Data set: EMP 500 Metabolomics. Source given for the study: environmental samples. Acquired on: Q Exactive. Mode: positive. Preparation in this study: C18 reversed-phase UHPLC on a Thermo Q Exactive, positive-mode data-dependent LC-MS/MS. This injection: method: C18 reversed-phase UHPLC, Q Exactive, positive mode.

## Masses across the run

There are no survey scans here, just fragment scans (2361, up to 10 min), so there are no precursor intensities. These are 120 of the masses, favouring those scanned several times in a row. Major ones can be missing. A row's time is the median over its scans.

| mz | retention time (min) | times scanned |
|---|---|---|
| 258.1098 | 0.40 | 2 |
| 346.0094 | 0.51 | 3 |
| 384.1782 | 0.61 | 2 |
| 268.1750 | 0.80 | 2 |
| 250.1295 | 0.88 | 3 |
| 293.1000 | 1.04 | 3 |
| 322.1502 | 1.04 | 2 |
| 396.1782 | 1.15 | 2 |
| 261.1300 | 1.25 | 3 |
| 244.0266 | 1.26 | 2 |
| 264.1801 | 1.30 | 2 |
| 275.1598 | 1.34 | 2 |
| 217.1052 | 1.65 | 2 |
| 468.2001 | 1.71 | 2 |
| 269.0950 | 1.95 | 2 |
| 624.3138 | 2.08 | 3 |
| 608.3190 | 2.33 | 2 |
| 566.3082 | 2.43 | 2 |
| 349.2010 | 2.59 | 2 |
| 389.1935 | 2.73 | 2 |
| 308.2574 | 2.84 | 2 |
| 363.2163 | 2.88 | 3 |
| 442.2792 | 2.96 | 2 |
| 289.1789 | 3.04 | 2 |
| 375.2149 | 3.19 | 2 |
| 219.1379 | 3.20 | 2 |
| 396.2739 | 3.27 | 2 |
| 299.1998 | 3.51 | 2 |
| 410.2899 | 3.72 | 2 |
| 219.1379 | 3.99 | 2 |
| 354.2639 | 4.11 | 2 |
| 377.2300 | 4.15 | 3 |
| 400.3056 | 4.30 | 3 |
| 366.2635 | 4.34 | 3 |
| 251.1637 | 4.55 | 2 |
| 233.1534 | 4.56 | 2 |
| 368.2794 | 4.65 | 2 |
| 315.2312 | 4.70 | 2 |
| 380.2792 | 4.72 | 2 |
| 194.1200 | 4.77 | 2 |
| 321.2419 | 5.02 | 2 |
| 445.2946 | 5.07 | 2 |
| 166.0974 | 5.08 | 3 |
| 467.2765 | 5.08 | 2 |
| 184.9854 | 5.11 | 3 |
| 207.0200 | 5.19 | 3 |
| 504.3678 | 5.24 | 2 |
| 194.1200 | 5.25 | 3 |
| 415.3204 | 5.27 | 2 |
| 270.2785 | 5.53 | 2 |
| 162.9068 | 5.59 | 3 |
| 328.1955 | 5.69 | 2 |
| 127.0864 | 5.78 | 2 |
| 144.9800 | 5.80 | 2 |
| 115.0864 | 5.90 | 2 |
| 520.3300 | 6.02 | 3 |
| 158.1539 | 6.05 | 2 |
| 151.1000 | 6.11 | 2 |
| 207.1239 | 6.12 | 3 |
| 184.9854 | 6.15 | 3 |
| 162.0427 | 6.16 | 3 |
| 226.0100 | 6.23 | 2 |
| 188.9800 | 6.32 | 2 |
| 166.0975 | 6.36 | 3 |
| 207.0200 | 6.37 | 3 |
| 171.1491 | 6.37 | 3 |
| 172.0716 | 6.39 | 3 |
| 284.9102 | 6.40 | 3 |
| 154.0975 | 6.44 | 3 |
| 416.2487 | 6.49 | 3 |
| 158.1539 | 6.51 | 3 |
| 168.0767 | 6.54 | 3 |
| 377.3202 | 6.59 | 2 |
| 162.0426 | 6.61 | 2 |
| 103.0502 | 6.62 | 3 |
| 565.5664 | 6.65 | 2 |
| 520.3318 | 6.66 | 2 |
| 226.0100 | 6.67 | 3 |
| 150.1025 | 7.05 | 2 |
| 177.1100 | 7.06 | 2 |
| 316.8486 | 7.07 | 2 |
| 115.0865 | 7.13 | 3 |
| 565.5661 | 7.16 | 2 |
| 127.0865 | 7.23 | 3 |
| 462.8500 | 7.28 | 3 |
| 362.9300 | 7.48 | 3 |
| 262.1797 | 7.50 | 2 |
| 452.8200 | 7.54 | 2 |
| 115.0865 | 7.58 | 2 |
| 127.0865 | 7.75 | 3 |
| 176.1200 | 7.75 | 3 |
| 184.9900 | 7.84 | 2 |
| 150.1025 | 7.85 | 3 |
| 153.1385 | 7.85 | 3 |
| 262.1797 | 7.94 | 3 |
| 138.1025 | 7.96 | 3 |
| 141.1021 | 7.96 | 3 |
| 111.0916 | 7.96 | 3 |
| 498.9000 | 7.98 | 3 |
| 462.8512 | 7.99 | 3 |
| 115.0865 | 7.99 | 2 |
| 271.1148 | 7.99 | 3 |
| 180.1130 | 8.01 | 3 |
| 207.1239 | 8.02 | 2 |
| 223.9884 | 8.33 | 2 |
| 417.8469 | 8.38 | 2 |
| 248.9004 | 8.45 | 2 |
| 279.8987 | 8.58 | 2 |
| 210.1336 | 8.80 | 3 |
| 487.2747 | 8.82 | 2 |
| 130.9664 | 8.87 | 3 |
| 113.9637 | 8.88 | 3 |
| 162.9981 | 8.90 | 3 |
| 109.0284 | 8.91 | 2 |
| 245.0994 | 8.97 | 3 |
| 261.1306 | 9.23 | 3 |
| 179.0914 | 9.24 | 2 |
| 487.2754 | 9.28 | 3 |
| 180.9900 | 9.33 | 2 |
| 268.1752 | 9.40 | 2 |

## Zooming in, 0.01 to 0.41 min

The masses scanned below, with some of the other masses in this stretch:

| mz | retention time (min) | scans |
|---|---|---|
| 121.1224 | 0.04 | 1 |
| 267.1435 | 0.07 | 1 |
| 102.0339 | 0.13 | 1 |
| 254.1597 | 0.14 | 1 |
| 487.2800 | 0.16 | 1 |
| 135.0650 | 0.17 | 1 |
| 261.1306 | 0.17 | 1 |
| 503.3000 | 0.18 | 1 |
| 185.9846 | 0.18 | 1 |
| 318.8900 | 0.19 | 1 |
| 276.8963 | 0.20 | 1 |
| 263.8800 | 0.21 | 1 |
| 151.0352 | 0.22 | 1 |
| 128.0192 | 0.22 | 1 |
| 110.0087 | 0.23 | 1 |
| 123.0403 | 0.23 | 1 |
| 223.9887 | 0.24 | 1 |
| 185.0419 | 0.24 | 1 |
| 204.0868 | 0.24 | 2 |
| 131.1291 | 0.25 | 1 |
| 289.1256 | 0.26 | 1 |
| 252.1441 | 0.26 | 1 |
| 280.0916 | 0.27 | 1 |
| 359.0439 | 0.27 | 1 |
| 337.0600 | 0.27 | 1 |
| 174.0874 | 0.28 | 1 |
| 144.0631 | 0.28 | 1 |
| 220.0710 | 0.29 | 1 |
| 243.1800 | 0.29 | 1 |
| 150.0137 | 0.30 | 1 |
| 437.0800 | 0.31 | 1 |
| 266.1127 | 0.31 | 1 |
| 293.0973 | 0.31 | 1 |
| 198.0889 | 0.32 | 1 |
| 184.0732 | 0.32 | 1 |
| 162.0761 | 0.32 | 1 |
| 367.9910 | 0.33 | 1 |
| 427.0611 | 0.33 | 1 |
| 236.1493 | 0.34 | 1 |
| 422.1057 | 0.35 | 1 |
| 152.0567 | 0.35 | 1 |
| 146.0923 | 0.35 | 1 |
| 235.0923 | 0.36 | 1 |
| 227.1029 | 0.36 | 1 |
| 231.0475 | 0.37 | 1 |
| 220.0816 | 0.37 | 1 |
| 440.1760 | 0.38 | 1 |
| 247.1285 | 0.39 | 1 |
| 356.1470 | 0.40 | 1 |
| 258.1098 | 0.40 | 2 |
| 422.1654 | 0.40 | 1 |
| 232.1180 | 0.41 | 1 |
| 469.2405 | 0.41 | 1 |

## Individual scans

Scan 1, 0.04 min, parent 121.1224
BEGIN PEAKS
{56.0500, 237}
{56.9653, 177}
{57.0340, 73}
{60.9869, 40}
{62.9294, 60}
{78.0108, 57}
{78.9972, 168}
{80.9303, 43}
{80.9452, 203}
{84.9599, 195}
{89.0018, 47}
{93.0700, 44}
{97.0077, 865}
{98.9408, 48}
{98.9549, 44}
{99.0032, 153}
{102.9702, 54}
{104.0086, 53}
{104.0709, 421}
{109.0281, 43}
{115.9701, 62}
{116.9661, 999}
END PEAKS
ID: Unassigned.

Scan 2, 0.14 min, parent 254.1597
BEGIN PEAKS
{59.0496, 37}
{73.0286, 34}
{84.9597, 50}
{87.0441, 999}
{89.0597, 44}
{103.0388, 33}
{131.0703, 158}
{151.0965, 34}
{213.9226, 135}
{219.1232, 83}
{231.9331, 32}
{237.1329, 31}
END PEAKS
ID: Composition C10H24NO6+; not identified further. (p = 1.00).
Peak assignments: 219.1232: C10H19O5+ (loss of H2O + NH3); 131.0703: C6H11O3+; 89.0597: C4H9O2+; 87.0441: C4H7O2+

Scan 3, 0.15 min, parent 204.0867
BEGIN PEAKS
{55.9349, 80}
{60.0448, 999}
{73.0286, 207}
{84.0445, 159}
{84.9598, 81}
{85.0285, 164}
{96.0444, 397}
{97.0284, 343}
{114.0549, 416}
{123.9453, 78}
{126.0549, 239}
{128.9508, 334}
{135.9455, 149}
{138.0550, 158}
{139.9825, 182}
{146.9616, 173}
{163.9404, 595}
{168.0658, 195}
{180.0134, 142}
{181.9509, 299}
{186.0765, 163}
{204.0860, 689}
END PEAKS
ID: Composition C8H14NO5+; not identified further. (p = 0.99).
Peak assignments: 204.0860: C8H14NO5+ precursor; 186.0765: C8H12NO4+ (loss of H2O); 168.0658: C8H10NO3+ (loss of 2 H2O); 138.0550: C7H8NO2+; 126.0549: C6H8NO2+ (loss of C2H6O3); 114.0549: C5H8NO2+ (loss of C3H6O3); 97.0284: C5H5O2+; 96.0444: C5H6NO+; 85.0285: C4H5O2+; 84.0445: C4H6NO+; 73.0286: C3H5O2+; 60.0448: C2H6NO+
Chance of each structure: CC(=O)NC1C(O)C(O)OC(CO)C1O as [M+H-H2O]+, p=7%; CC(=O)NC1C(O)C2COC(O2)C1O as [M+H]+, p=6%; none of these, p=87%

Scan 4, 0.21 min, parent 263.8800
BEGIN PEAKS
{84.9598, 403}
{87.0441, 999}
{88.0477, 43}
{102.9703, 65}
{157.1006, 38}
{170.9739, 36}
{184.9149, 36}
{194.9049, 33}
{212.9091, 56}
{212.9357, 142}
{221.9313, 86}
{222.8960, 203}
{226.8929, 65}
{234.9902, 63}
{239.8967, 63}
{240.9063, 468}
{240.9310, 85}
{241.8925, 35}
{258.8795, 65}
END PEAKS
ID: Likely inorganic or metal-containing ion. (p = 0.65)

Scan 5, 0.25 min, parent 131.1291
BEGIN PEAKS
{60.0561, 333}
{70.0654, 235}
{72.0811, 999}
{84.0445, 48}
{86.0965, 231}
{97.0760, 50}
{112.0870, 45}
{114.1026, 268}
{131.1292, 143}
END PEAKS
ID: Level 3: C5H14N4 | [M+H]+ | Agmatine or isomer | N=C(N)NCCCCN. (Organic nitrogen compounds > Organonitrogen compounds).
Peak assignments: 131.1292: C5H15N4+ precursor; 114.1026: C5H12N3+ (loss of NH3); 72.0811: C4H10N+ (loss of CH5N3)

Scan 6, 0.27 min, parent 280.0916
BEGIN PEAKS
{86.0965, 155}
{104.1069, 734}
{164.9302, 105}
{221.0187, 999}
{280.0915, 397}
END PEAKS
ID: Best structure, with high confidence: Glycero-3-phosphocholine, C[N+](C)(C)CCOP(=O)([O-])OCC(O)CO (C8H20NO6P, [M+Na]+). (p = 0.98). Class: Glycerophospholipids.
Peak assignments: 280.0915: C8H20NNaO6P+ precursor; 221.0187: C5H11NaO6P+ (loss of C3H9N); 104.1069: C5H14NO+ choline; 86.0965: C5H12N+
Chance of each structure for C8H20NO6P [M+Na]+: Glycero-3-phosphocholine, C[N+](C)(C)CCOP(=O)([O-])OCC(O)CO, p=98%; none of these, p=2%

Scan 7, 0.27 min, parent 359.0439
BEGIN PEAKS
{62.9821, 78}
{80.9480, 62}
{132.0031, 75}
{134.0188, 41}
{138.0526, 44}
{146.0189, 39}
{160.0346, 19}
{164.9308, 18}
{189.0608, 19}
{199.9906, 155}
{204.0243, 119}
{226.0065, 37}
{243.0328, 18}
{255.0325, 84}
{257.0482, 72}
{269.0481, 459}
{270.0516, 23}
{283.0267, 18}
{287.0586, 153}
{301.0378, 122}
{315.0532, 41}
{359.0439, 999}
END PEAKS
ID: Ranked ion formulas (unconfirmed): C15H11N4O5S+ 0.47.

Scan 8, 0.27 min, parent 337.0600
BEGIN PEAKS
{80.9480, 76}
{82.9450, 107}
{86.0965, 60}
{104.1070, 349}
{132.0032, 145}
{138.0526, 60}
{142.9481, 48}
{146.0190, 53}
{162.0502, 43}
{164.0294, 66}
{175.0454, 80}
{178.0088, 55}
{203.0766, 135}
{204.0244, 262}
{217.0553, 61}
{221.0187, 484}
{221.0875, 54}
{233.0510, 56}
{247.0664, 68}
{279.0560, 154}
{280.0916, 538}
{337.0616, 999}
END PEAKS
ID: Small ions: 104.1070 C5H14NO+, 86.0965 C5H12N+. Often a marker: 104.1070 (choline); isomers are possible.

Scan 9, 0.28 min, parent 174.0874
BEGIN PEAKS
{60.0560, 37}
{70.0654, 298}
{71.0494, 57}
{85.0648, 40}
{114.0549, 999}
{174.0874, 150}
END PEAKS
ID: Likely 2-oxoarginine, N=C(N)NCCCC(=O)C(=O)O (C6H11N3O3, [M+H]+). (p = 0.70). Class: Carboxylic acids and derivatives.
Peak assignments: 174.0874: C6H12N3O3+ precursor; 114.0549: C5H8NO2+ (loss of CH4N2O); 85.0648: C5H9O+ (loss of CH3N3O2); 71.0494: C4H7O+; 70.0654: C4H8N+
Chance of each structure for C6H11N3O3 [M+H]+: 2-oxoarginine, N=C(N)NCCCC(=O)C(=O)O, p=70%; none of these, p=30%

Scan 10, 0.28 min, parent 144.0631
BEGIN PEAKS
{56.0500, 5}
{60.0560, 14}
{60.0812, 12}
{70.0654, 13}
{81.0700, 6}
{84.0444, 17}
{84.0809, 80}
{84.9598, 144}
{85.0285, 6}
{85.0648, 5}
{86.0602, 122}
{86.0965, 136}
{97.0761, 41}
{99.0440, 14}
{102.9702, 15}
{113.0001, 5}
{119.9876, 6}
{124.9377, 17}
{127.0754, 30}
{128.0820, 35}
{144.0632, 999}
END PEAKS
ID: Small ions: 60.0812 C3H10N+.

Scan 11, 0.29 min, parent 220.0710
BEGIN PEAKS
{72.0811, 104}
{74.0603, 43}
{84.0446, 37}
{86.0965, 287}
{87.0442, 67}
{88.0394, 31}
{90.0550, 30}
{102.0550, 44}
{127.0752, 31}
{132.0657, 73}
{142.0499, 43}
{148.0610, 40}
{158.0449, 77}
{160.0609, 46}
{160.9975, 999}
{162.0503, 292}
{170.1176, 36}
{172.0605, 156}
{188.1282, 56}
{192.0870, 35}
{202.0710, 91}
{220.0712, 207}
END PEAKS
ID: Best ion formula, uncertain: C6H16NNaO4P+. This scan alone may not settle the call. (p = 0.89).
Peak assignments: 220.0712: C6H16NNaO4P+ precursor; 160.9975: C3H7NaO4P+ (loss of C3H9N); 86.0965: C5H12N+; 74.0603: C3H8NO+; 72.0811: C4H10N+
Chance of each structure for C6H16NO4P [M+Na]+: 2-[hydroxy(methoxy)phosphoryl]oxyethyl-trimethylazanium, COP(=O)([O-])OCC[N+](C)(C)C, p=30%; [(2S)-2-hydroxy-3-phosphonopropyl]-trimethylazanium, C[N+](C)(C)CC(O)CP(=O)([O-])O, p=3%; none of these, p=67%

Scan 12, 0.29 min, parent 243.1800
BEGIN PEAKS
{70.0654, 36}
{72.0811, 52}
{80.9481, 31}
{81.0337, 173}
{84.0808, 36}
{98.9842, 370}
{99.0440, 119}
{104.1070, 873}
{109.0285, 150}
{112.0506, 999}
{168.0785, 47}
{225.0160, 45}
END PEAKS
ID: Small ions: 104.1070 C5H14NO+, 72.0811 C4H10N+. Often a marker: 104.1070 (choline); isomers are possible.

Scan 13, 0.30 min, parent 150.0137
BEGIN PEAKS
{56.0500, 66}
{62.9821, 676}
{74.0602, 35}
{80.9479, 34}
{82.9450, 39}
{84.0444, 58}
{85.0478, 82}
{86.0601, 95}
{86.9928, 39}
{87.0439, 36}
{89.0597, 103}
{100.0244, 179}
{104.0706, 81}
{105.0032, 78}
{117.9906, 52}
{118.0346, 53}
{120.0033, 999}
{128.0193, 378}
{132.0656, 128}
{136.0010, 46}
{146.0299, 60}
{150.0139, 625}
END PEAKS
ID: Likely inorganic or metal-containing ion. This scan alone may not settle the call. (p = 0.72)

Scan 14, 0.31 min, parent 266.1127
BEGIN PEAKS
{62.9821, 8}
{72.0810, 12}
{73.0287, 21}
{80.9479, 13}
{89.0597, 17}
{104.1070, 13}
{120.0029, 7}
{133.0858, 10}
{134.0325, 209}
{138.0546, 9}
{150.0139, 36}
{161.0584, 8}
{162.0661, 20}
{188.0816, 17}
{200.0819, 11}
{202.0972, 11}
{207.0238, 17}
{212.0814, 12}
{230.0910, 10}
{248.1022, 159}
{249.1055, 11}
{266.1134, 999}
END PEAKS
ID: Best ion formula, uncertain: C12H16N3O4+. This ion alone may not settle the call. (p = 0.53).
Peak assignments: 266.1134: C12H16N3O4+ precursor; 248.1022: C12H14N3O3+ (loss of H2O); 212.0814: C12H10N3O+ (loss of 3 H2O); 202.0972: C11H12N3O+ (loss of CH2O2 + H2O); 200.0819: C11H10N3O+; 188.0816: C10H10N3O+ (loss of C2H6O3); 162.0661: C8H8N3O+; 138.0546: C7H8NO2+; 133.0858: C6H13O3+; 89.0597: C4H9O2+; 73.0287: C3H5O2+; 72.0810: C4H10N+

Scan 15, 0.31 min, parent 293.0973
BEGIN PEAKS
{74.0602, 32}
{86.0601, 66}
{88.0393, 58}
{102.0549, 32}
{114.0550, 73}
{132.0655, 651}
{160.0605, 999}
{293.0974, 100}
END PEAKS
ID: Level 2: EDTA | C10H16N2O8 | [M+H]+ | O=C(O)CN(CCN(CC(=O)O)CC(=O)O)CC(=O)O.
Peak assignments: 293.0974: C10H17N2O8+ precursor; 160.0605: C6H10NO4+; 132.0655: C5H10NO3+; 114.0550: C5H8NO2+; 102.0549: C4H8NO2+; 88.0393: C3H6NO2+; 86.0601: C4H8NO+; 74.0602: C3H8NO+

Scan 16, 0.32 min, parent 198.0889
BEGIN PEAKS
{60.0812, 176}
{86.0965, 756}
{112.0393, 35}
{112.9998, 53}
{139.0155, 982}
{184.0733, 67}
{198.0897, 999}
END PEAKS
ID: Composition C6H17NO4P+; not identified further. (p = 1.00).
Peak assignments: 198.0897: C6H17NO4P+ precursor; 184.0733: C5H15NO4P+ (loss of CH2); 139.0155: C3H8O4P+ (loss of C3H9N); 112.9998: CH6O4P+ (loss of C5H11N); 86.0965: C5H12N+; 60.0812: C3H10N+

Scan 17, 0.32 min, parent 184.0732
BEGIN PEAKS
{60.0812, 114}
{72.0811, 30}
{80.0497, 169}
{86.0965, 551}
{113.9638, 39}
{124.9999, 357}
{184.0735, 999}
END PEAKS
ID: Level 2: Phosphocholine | C5H15NO4P | [M]+ | C[N+](C)(C)CCOP(=O)(O)O Stereochemistry is not determined.
Peak assignments: 184.0735: C5H15NO4P+ precursor; 124.9999: C2H6O4P+ (loss of C3H9N); 86.0965: C5H12N+ (loss of H3PO4); 60.0812: C3H10N+ protonated trimethylamine

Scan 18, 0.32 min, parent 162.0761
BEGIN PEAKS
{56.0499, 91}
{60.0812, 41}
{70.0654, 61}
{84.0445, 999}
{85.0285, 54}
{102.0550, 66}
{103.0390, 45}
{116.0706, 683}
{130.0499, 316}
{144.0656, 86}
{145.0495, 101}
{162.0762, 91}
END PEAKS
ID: Neutral formula C6H11NO4 ([M+H]+); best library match Glutamic acid gamma methyl ester, SMILES COC(=O)CCC(N)C(=O)O.
Peak assignments: 162.0762: C6H12NO4+ precursor; 145.0495: C6H9O4+ (loss of NH3); 144.0656: C6H10NO3+ (loss of H2O); 130.0499: C5H8NO3+ (loss of CH4O); 116.0706: C5H10NO2+ (loss of CH2O2); 103.0390: C4H7O3+ (loss of C2H5NO); 102.0550: C4H8NO2+ (loss of C2H4O2); 85.0285: C4H5O2+ (loss of C2H7NO2); 84.0445: C4H6NO+ (loss of C2H6O3); 56.0499: C3H6N+

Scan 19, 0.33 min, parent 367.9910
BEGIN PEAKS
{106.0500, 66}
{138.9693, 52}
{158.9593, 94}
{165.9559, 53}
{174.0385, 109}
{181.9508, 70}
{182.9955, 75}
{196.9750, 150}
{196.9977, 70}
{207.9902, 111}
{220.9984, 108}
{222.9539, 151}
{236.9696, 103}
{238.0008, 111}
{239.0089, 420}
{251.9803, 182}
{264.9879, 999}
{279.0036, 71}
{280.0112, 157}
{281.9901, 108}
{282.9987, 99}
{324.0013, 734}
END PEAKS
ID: Likely metal adduct ion. (p = 0.78)

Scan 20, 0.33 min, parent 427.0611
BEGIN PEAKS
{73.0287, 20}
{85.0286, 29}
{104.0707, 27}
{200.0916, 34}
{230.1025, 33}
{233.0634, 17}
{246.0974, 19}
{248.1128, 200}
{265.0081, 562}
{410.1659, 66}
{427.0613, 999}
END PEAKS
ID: Mass differences fit C6H10O5 to 265.0081. Small ions: 85.0286 C4H5O2+.

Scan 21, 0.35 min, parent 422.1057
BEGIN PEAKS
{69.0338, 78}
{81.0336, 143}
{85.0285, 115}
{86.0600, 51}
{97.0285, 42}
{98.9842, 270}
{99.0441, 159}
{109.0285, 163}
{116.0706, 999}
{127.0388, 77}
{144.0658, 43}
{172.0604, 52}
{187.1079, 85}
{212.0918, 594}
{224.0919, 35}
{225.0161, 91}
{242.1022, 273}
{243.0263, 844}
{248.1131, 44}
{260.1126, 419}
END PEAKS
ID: Ranked ion formulas (unconfirmed): C12H25NO13P+ 0.55; C14H25KNO11+ 0.08. Assuming C12H25NO13P+: fragment formulas: 260.1126 C11H18NO6+, 248.1131 C10H18NO6+, 243.0263 C6H12O8P+, 242.1022 C11H16NO5+, 225.0161 C6H10O7P+, 212.0918 C10H14NO4+, 172.0604 C7H10NO4+, 144.0658 C6H10NO3+, 127.0388 C6H7O3+, 116.0706 C5H10NO2+, 109.0285 C6H5O2+, 99.0441 C5H7O2+, 98.9842 H4O4P+, 97.0285 C5H5O2+, 86.0600 C4H8NO+, 85.0285 C4H5O2+, 81.0336 C5H5O+, 69.0338 C4H5O+.

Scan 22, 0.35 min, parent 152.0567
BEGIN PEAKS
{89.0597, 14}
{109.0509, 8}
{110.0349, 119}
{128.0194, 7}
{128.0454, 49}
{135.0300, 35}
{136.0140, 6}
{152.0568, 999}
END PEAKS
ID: Composition C5H6N5O+; not identified further. (p = 1.00). Class: Imidazopyrimidines.
Peak assignments: 152.0568: C5H6N5O+ precursor; 135.0300: C5H3N4O+ (loss of NH3); 110.0349: C4H4N3O+ (loss of CH2N2); 109.0509: C4H5N4+ (loss of HNCO)

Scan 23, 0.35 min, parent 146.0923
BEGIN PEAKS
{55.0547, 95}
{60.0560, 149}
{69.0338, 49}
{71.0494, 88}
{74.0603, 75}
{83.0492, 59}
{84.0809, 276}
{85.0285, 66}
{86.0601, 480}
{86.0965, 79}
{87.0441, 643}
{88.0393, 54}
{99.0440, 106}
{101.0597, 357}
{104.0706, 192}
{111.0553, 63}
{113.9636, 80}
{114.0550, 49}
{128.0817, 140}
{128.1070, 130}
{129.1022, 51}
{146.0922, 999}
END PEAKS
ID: Ion C5H12N3O2+, likely [M+H]+ of C5H11N3O2; structure open. (p = 0.95).
Peak assignments: 146.0922: C5H12N3O2+ precursor; 128.0817: C5H10N3O+ (loss of H2O); 111.0553: C5H7N2O+ (loss of H2O + NH3); 104.0706: C4H10NO2+ (loss of CH2N2); 88.0393: C3H6NO2+ (loss of C2H6N2); 87.0441: C4H7O2+ (loss of CH5N3); 86.0601: C4H8NO+ (loss of CH4N2O); 85.0285: C4H5O2+ (loss of CH7N3); 74.0603: C3H8NO+ (loss of C2H4N2O); 71.0494: C4H7O+ (loss of CH5N3O); 69.0338: C4H5O+ (loss of CH7N3O); 55.0547: C4H7+ (loss of CH5N3O2)
Chance of each structure for C5H11N3O2 [M+H]+: 4-guanidinobutanoic acid, NC(N)=NCCCC(=O)O, p=14%; 4-(hydrazinylmethylideneamino)butanoic acid, NN=CNCCCC(=O)O, p=10%; none of these, p=76%

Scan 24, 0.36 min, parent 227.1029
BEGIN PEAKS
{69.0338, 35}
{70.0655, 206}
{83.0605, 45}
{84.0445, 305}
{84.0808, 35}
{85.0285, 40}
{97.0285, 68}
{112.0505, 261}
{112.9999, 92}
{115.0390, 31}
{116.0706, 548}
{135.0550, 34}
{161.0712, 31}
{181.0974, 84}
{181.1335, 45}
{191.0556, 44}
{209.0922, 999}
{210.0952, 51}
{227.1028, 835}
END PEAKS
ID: Ion C10H15N2O4+, likely [M+H]+ of C10H14N2O4; structure open. (p = 0.95). Class: Carboxylic acids and derivatives.
Peak assignments: 227.1028: C10H15N2O4+ precursor; 209.0922: C10H13N2O3+ (loss of H2O); 181.0974: C9H13N2O2+ (loss of CH2O2); 116.0706: C5H10NO2+; 97.0285: C5H5O2+; 85.0285: C4H5O2+; 84.0445: C4H6NO+; 83.0605: C4H7N2+; 70.0655: C4H8N+

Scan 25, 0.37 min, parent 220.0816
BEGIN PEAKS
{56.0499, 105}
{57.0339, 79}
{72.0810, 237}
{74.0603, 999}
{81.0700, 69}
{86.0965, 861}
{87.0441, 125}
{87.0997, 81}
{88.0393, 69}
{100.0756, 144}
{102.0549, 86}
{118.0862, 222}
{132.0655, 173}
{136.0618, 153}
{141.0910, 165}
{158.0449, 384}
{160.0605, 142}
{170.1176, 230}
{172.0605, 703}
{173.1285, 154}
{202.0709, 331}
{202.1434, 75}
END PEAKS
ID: Ion C8H14NO6+, likely [M+H]+ of C8H13NO6; structure open. (p = 0.92).
Peak assignments: 202.0709: C8H12NO5+ (loss of H2O); 172.0605: C7H10NO4+ (loss of CH4O2); 160.0605: C6H10NO4+ (loss of C2H4O2); 158.0449: C6H8NO4+ (loss of C2H6O2); 132.0655: C5H10NO3+ (loss of C3H4O3); 118.0862: C5H12NO2+; 102.0549: C4H8NO2+; 100.0756: C5H10NO+; 88.0393: C3H6NO2+; 87.0441: C4H7O2+; 86.0965: C5H12N+; 81.0700: C6H9+; 74.0603: C3H8NO+; 72.0810: C4H10N+; 57.0339: C3H5O+; 56.0499: C3H6N+

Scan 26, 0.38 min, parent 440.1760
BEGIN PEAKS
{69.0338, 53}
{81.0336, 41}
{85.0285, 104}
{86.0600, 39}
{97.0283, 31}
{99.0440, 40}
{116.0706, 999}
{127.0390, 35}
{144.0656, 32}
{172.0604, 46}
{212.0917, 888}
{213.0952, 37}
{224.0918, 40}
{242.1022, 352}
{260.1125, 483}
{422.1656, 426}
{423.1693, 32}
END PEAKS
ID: Composition C17H30NO12+; not identified further. (p = 1.00).
Peak assignments: 422.1656: C17H28NO11+ (loss of H2O); 260.1125: C11H18NO6+; 242.1022: C11H16NO5+; 212.0917: C10H14NO4+; 172.0604: C7H10NO4+; 116.0706: C5H10NO2+; 99.0440: C5H7O2+; 85.0285: C4H5O2+; 81.0336: C5H5O+; 69.0338: C4H5O+

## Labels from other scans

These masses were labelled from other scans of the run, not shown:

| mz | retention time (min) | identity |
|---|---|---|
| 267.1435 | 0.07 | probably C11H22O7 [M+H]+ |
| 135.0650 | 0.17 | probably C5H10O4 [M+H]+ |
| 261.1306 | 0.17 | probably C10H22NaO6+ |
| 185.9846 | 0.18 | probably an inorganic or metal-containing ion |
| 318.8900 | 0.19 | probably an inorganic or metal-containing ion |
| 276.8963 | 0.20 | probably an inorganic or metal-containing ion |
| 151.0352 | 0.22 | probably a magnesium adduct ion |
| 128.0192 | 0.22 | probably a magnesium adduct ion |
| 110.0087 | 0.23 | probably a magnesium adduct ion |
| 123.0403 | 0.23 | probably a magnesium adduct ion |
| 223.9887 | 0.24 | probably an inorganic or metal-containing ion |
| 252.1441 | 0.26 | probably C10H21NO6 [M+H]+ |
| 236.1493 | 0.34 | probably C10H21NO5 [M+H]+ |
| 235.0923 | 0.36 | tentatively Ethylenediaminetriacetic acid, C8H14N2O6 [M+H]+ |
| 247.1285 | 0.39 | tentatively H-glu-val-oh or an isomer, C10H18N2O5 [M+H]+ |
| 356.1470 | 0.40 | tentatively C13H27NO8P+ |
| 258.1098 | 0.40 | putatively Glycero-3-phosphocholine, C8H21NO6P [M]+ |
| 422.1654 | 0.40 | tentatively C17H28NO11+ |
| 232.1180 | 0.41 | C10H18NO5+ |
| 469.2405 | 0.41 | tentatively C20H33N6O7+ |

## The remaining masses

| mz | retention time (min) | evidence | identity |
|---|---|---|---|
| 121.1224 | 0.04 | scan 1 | unknown |
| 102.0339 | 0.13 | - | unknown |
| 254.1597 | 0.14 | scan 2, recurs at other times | C10H24NO6+ (perhaps background, or a peak's tail) |
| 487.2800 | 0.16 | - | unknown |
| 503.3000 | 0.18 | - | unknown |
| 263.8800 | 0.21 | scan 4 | probably an inorganic or metal-containing ion |
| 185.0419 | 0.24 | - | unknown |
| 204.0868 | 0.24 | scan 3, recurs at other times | C8H14NO5+ (perhaps background, or a peak's tail) |
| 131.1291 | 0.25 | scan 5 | tentatively Agmatine or an isomer, C5H14N4 [M+H]+ |
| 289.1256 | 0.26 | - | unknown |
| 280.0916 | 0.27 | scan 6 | Glycero-3-phosphocholine, C8H20NO6P [M+Na]+ |
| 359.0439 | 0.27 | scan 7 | unknown |
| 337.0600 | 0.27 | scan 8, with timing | probably [M+2Na-H]+ of the molecule that gives 293.0973 (putatively EDTA), usually a lab contaminant |
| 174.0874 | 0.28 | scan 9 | likely 2-oxoarginine, C6H11N3O3 [M+H]+ |
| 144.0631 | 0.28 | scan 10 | unknown |
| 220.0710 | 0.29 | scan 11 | tentatively C6H16NNaO4P+ |
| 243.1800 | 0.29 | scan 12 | unknown |
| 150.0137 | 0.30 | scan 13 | probably an inorganic or metal-containing ion |
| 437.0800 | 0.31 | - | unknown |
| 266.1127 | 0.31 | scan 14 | tentatively C12H16N3O4+ |
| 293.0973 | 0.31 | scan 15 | putatively EDTA, C10H16N2O8 [M+H]+, usually a lab contaminant |
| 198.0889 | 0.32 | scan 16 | C6H17NO4P+ |
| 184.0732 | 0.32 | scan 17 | putatively Phosphocholine, C5H15NO4P [M]+ |
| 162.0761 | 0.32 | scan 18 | putatively Glutamic acid gamma methyl ester, C6H11NO4 [M+H]+ |
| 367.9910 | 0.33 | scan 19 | probably a metal adduct ion |
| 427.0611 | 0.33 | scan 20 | unknown |
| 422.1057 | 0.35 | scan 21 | unknown |
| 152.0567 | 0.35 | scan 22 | C5H6N5O+ |
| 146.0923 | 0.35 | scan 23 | probably C5H11N3O2 [M+H]+ |
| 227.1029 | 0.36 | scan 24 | probably C10H14N2O4 [M+H]+ |
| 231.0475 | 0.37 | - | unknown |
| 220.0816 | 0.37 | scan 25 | probably C8H13NO6 [M+H]+ |
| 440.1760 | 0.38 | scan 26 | C17H30NO12+ |

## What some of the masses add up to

- At 0.31 min, 2 masses probably come from one molecule, putatively EDTA (C10H16N2O8), usually a lab contaminant: 293.0973 [M+H]+ and 337.0600 [M+2Na-H]+.